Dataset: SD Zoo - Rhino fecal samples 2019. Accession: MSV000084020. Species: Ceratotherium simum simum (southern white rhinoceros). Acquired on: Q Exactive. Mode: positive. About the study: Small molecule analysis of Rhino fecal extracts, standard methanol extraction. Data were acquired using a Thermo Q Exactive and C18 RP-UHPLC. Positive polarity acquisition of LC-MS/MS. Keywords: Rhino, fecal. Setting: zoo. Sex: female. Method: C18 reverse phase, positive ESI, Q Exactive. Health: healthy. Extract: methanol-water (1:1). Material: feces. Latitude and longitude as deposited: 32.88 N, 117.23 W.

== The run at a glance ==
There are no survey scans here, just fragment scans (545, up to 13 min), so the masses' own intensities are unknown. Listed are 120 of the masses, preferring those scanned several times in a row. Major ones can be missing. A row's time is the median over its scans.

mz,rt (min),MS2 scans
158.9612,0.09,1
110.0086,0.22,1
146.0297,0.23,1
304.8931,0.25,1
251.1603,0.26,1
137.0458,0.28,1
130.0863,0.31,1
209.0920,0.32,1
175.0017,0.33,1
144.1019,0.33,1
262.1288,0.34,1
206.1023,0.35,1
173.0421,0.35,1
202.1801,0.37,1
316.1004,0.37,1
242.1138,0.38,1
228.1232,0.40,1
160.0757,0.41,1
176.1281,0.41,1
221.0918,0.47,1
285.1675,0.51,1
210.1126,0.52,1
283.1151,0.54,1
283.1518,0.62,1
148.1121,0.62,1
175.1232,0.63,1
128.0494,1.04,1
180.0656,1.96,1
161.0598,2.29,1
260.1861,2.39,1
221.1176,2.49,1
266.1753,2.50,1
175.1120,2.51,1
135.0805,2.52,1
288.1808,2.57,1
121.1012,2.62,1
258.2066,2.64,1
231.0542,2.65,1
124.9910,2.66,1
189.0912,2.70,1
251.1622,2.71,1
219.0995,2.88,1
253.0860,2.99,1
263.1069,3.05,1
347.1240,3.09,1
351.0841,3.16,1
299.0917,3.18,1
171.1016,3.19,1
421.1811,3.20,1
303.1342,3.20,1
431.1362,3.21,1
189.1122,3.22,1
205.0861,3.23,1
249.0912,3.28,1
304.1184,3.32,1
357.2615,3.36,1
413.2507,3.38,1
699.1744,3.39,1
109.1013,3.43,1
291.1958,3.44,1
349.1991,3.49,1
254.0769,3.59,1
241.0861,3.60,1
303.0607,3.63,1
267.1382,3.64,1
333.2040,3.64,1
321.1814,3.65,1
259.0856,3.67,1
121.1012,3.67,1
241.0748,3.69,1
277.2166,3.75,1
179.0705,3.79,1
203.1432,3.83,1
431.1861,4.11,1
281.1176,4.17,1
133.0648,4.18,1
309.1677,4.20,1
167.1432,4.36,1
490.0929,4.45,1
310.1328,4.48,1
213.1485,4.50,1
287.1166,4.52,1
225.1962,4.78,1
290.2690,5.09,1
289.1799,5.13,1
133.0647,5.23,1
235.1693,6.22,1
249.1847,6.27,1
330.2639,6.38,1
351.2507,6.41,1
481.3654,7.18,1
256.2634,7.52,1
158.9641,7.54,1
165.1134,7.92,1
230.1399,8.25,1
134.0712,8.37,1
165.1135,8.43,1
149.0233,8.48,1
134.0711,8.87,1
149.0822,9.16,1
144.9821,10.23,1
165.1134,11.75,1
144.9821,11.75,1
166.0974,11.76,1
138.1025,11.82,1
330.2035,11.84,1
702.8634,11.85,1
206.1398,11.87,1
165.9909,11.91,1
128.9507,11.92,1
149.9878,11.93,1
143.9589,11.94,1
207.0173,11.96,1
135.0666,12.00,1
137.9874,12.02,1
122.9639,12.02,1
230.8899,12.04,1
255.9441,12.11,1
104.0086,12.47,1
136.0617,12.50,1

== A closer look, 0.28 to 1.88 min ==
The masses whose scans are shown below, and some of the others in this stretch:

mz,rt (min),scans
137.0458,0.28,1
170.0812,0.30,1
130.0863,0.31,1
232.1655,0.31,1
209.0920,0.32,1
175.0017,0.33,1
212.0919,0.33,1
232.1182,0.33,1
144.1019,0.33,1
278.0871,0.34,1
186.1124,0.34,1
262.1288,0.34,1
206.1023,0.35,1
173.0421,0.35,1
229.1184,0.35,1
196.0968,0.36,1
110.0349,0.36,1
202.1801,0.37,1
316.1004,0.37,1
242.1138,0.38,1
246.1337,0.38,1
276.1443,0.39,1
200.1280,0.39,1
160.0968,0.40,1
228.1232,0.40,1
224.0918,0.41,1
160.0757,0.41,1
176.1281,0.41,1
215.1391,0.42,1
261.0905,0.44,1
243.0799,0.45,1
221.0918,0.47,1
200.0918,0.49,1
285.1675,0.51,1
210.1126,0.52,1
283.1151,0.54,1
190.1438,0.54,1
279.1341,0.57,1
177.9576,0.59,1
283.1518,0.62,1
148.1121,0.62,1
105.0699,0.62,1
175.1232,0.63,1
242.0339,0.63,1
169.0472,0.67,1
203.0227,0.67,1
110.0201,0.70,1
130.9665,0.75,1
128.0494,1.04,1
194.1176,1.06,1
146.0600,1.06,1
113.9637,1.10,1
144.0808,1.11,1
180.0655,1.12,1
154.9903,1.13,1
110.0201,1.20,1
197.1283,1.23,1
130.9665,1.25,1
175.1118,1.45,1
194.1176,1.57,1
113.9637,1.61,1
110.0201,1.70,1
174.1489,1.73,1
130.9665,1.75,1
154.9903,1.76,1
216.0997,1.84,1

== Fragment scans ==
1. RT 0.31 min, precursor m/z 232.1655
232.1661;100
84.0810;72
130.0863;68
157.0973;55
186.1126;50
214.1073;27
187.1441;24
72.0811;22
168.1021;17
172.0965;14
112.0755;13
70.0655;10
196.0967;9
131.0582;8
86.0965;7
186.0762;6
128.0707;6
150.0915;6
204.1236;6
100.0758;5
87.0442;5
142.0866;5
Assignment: Best ion formula, uncertain: C10H22N3O3+. Class: Carboxylic acids and derivatives.
Assigned peaks: 70.0655 C4H8N+ (C6H14N2O3 lost) | 72.0811 C4H10N+ (C6H12N2O3 lost) | 84.0810 C5H10N+ (C5H12N2O3 lost) | 86.0965 C5H12N+ (C5H10N2O3 lost) | 87.0442 C4H7O2+ (C6H15N3O lost) | 100.0758 C5H10NO+ (C5H12N2O2 lost) | 112.0755 C6H10NO+ (C4H12N2O2 lost) | 128.0707 C6H10NO2+ (C4H12N2O lost) | 130.0863 C6H12NO2+ (C4H10N2O lost) | 142.0866 C7H12NO2+ (C3H10N2O lost) | 150.0915 C9H12NO+ | 157.0973 C7H13N2O2+ (C3H9NO lost) | 168.1021 C9H14NO2+ | 172.0965 C8H14NO3+ (C2H8N2 lost) | 186.1126 C9H16NO3+ (CH6N2 lost) | 187.1441 C9H19N2O2+ (CH3NO lost) | 232.1661 precursor

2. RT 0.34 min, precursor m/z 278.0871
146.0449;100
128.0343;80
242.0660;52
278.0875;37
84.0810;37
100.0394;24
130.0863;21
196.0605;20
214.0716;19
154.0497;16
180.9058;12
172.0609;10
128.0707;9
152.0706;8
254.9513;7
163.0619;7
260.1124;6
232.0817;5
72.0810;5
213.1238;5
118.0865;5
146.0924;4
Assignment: [M+H]+ of C10H15NO8; a weak lead is 2-(1,3-dicarboxypropylamino)pentanedioic acid, O=C(O)CCC(NC(CCC(=O)O)C(=O)O)C(=O)O or something close to it. Class: Carboxylic acids and derivatives.
Assigned peaks: 72.0810 C4H10N+ | 84.0810 C5H10N+ (C5H6O8 lost) | 100.0394 C4H6NO2+ (C6H10O6 lost) | 118.0865 C5H12NO2+ (C5H4O6 lost) | 128.0343 C5H6NO3+ (C5H10O5 lost) | 128.0707 C6H10NO2+ (C4H6O6 lost) | 130.0863 C6H12NO2+ (C4H4O6 lost) | 146.0449 C5H8NO4+ (C5H8O4 lost) | 152.0706 C8H10NO2+ (C2H6O6 lost) | 154.0497 C7H8NO3+ (C3H8O5 lost) | 172.0609 C7H10NO4+ (C3H6O4 lost) | 196.0605 C9H10NO4+ | 214.0716 C9H12NO5+ (CH2O2 + H2O lost) | 232.0817 C9H14NO6+ (CH2O2 lost) | 242.0660 C10H12NO6+ (2 H2O lost) | 278.0875 precursor
Candidates for C10H15NO8 [M+H]+, with the chance of each: 2-(1,3-dicarboxypropylamino)pentanedioic acid, O=C(O)CCC(NC(CCC(=O)O)C(=O)O)C(=O)O, p=0.21 | O=C(O)CCCC(NC(CC(=O)O)C(=O)O)C(=O)O, p=0.07 | other, p=0.72

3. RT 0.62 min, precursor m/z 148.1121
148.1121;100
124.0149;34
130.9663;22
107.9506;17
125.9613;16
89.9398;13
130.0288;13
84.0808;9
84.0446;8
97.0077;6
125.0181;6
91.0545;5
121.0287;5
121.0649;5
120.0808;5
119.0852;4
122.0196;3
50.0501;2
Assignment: Composition C10H14N+; not identified further. Possibly formed in the source. Some main peaks are unassigned, so the spectrum may be mixed.

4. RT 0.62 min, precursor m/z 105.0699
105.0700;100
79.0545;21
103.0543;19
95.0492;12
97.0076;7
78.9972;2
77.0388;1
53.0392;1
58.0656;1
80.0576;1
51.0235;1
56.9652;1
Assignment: Composition C8H9+; not identified further.

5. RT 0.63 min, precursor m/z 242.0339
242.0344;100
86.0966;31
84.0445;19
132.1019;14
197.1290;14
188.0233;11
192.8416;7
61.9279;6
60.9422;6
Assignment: Small ions: 86.0966 C5H12N+, 84.0445 C4H6NO+. Formula: undetermined. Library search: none.

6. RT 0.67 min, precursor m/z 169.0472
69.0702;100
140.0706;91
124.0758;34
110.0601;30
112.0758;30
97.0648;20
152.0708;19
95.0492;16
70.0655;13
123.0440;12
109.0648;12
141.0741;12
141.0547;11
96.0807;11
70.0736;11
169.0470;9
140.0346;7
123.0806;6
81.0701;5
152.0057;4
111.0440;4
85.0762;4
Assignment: Small ions: 140.0346 C6H6NO3+, 97.0648 C6H9O+, 69.0702 C5H9+. Formula: undetermined. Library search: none.

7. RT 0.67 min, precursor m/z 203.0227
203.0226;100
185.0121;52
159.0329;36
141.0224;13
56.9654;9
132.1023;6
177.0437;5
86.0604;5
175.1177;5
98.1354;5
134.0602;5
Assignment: Reads as calcium adduct ion (CaC6H11O5+).

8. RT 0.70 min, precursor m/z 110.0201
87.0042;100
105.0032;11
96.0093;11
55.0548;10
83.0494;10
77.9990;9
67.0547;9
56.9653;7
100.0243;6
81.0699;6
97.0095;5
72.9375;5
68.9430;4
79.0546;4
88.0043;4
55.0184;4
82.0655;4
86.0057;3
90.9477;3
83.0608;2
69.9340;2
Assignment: Likely inorganic or metal-containing ion. A better scan would help confirm this.

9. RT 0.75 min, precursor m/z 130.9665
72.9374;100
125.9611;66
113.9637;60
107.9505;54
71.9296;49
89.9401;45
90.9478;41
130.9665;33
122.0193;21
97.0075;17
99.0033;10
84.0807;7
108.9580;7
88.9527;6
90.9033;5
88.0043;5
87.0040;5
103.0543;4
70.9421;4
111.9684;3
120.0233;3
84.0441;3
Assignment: Likely inorganic or metal-containing ion.

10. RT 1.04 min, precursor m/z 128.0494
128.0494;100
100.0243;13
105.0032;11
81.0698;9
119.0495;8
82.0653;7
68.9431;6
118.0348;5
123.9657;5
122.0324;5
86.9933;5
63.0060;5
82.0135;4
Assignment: Composition C9H6N+; not identified further. Another ion of the same compound would help confirm this.

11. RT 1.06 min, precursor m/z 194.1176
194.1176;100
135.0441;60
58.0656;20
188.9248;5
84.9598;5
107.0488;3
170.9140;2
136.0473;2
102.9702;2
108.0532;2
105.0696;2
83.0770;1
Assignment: Tentatively (4-carboxyphenyl)methyl-trimethylazanium, C[N+](C)(C)Cc1ccc(C(=O)O)cc1 (C11H16NO2, [M]+).
Assigned peaks: 58.0656 C3H8N+ (C8H8O2 lost) | 107.0488 C7H7O+ (C4H9NO lost) | 135.0441 C8H7O2+ (C3H9N lost) | 194.1176 precursor
Candidates for C11H16NO2 [M]+, with the chance of each: (4-carboxyphenyl)methyl-trimethylazanium, C[N+](C)(C)Cc1ccc(C(=O)O)cc1, p=0.56 | (3-carboxyphenyl)methyl-trimethylazanium, C[N+](C)(C)Cc1cccc(C(=O)O)c1, p=0.06 | other, p=0.38

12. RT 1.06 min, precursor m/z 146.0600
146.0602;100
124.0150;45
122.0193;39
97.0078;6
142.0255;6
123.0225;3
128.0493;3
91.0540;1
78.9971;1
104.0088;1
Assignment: Composition C9H8NO+; not identified further.

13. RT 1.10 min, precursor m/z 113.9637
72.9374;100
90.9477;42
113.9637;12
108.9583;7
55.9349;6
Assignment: Likely inorganic or metal-containing ion.

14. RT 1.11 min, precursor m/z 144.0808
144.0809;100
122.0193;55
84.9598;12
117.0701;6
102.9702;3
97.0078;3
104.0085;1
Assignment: Best ion formula, uncertain: C10H10N+. Possibly formed in the source.

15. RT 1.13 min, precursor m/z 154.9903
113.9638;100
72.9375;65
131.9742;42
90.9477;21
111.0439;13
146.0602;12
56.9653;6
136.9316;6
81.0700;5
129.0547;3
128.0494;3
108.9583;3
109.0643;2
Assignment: Likely inorganic or metal-containing ion.

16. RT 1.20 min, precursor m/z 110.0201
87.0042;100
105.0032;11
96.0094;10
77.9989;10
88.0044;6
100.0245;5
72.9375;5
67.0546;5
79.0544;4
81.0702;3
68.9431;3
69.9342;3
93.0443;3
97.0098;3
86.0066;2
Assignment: Likely inorganic or metal-containing ion. A better scan would help confirm this.

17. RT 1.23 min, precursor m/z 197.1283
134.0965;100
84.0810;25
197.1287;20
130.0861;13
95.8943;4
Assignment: Likely alpha-Amino-1H-pyrrole-1-hexanoic acid, NC(CCCCn1cccc1)C(=O)O (C10H16N2O2, [M+H]+). Class: Carboxylic acids and derivatives.
Assigned peaks: 84.0810 C5H10N+ (C5H7NO2 lost) | 130.0861 C6H12NO2+ (*CCCCC(N)C(=O)O) | 134.0965 C9H12N+ (CH5NO2 lost) | 197.1287 precursor
Candidates for C10H16N2O2 [M+H]+, with the chance of each: alpha-Amino-1H-pyrrole-1-hexanoic acid, NC(CCCCn1cccc1)C(=O)O, p=0.72 | other, p=0.28

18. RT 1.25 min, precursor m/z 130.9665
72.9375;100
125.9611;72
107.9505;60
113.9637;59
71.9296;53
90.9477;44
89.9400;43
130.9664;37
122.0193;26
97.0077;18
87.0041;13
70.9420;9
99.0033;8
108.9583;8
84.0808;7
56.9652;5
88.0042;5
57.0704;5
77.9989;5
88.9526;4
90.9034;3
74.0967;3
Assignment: Likely inorganic or metal-containing ion.

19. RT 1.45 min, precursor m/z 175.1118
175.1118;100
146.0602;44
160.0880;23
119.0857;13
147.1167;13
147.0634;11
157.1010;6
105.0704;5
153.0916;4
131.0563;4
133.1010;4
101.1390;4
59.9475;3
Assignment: Composition C12H15O+; not identified further.
Assigned peaks: 105.0704 C8H9+ (C4H6O lost) | 119.0857 C9H11+ (C3H4O lost) | 133.1010 C10H13+ (C2H2O lost) | 147.1167 C11H15+ (CO lost) | 157.1010 C12H13+ (H2O lost) | 160.0880 C11H12O+• | 175.1118 precursor

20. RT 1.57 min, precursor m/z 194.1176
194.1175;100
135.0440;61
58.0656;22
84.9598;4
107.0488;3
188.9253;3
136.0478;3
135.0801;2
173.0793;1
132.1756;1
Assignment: Tentatively (4-carboxyphenyl)methyl-trimethylazanium, C[N+](C)(C)Cc1ccc(C(=O)O)cc1 (C11H16NO2, [M]+).
Assigned peaks: 58.0656 C3H8N+ (C8H8O2 lost) | 107.0488 C7H7O+ (C4H9NO lost) | 135.0440 C8H7O2+ (C3H9N lost) | 194.1175 precursor
Candidates for C11H16NO2 [M]+, with the chance of each: (4-carboxyphenyl)methyl-trimethylazanium, C[N+](C)(C)Cc1ccc(C(=O)O)cc1, p=0.57 | (3-carboxyphenyl)methyl-trimethylazanium, C[N+](C)(C)Cc1cccc(C(=O)O)c1, p=0.06 | other, p=0.37

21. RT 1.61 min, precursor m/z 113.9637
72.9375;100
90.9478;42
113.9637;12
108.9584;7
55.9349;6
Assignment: Likely inorganic or metal-containing ion.

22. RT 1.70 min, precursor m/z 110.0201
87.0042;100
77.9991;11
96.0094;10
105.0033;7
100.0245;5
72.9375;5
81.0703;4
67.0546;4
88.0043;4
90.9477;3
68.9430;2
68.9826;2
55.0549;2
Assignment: Likely inorganic or metal-containing ion. A better scan would help confirm this.

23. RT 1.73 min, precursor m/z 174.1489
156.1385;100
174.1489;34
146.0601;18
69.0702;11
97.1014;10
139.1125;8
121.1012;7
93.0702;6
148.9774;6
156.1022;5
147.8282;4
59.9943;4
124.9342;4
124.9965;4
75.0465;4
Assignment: Tentatively 9-aminononanoic acid, NCCCCCCCCC(=O)O (C9H19NO2, [M+H]+).
Assigned peaks: 69.0702 C5H9+ (C4H11NO2 lost) | 93.0702 C7H9+ | 97.1014 C7H13+ (C2H7NO2 lost) | 121.1012 C9H13+ (2 H2O + NH3 lost) | 139.1125 C9H15O+ (H2O + NH3 lost) | 156.1385 C9H18NO+ (H2O lost) | 174.1489 precursor
Candidates for C9H19NO2 [M+H]+, with the chance of each: 9-aminononanoic acid, NCCCCCCCCC(=O)O, p=0.65 | other, p=0.35

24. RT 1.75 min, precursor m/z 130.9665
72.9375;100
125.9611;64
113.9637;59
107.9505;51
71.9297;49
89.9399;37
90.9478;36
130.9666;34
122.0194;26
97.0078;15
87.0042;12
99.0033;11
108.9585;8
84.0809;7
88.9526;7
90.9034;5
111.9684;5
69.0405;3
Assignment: Likely inorganic or metal-containing ion.

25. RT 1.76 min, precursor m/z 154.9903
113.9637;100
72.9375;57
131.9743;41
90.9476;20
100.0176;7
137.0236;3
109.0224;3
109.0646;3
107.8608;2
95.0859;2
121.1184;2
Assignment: Likely inorganic or metal-containing ion.

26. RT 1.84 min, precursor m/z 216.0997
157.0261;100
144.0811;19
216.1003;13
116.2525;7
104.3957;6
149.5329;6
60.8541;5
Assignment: C11H15NNaO2+; most likely C11H15NO2 as [M+Na]+. No structure assigned.
Assigned peaks: 144.0811 C10H10N+ | 157.0261 C8H6NaO2+ (C3H9N lost) | 216.1003 precursor

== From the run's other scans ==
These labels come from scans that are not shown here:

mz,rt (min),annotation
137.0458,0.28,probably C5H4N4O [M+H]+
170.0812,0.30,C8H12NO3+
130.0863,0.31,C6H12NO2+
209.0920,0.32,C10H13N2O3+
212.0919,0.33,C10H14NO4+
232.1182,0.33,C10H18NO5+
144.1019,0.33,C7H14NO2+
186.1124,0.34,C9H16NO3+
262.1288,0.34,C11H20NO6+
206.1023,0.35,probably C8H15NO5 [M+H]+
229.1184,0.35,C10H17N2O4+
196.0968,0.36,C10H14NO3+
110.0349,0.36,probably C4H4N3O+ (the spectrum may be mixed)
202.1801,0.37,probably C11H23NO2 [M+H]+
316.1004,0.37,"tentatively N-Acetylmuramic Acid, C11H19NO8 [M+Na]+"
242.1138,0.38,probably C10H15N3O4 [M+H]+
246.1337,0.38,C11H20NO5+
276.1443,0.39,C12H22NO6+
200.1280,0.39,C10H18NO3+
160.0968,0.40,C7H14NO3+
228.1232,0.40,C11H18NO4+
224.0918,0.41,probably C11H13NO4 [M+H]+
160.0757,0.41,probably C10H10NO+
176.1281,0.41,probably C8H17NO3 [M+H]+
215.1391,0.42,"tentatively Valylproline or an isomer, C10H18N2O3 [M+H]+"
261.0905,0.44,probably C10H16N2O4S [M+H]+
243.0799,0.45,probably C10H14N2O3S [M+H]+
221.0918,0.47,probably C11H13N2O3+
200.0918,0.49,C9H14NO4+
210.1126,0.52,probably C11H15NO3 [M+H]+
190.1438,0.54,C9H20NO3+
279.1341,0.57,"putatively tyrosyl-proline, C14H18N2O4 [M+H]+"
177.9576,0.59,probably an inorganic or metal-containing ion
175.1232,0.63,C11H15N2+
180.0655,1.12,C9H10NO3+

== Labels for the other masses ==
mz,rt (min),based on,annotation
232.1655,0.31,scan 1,tentatively C10H22N3O3+
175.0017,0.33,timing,probably [M+K]+ of the molecule that gives 137.0458 (C5H4N4O)
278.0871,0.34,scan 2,"tentatively 2-(1,3-dicarboxypropylamino)pentanedioic acid or an isomer, C10H15NO8 [M+H]+"
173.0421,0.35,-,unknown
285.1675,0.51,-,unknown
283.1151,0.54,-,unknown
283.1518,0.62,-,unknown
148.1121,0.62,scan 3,probably C10H14N+ (the spectrum may be mixed)
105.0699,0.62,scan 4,probably C8H9+
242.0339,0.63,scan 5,unknown
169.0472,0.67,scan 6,unknown
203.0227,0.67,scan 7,probably a calcium adduct ion
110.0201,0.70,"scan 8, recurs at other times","probably an inorganic or metal-containing ion (perhaps background, or a peak's tail)"
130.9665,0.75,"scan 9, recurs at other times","probably an inorganic or metal-containing ion (perhaps background, or a peak's tail)"
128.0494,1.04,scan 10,probably C9H6N+
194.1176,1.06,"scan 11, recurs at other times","tentatively (4-carboxyphenyl)methyl-trimethylazanium, C11H16NO2 [M]+, usually a lab contaminant (perhaps background, or a peak's tail)"
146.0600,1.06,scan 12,probably C9H8NO+
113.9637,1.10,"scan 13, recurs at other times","probably an inorganic or metal-containing ion (perhaps background, or a peak's tail)"
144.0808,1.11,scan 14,tentatively C10H10N+
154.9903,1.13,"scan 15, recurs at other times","probably an inorganic or metal-containing ion (perhaps background, or a peak's tail)"
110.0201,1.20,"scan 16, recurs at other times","probably an inorganic or metal-containing ion (perhaps background, or a peak's tail)"
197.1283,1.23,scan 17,"likely alpha-Amino-1H-pyrrole-1-hexanoic acid, C10H16N2O2 [M+H]+"
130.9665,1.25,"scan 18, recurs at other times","probably an inorganic or metal-containing ion (perhaps background, or a peak's tail)"
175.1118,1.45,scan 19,C12H15O+
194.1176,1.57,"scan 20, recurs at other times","tentatively (4-carboxyphenyl)methyl-trimethylazanium, C11H16NO2 [M]+, usually a lab contaminant (perhaps background, or a peak's tail)"
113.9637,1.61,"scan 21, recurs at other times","probably an inorganic or metal-containing ion (perhaps background, or a peak's tail)"
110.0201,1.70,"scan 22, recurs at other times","probably an inorganic or metal-containing ion (perhaps background, or a peak's tail)"
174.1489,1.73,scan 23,"tentatively 9-aminononanoic acid, C9H19NO2 [M+H]+"
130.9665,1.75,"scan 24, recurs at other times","probably an inorganic or metal-containing ion (perhaps background, or a peak's tail)"
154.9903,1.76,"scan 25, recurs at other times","probably an inorganic or metal-containing ion (perhaps background, or a peak's tail)"
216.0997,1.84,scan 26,probably C11H15NO2 [M+Na]+

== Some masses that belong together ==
- At 0.28 min, 2 masses probably come from one molecule, C5H4N4O: 137.0458 [M+H]+ and 175.0017 [M+K]+.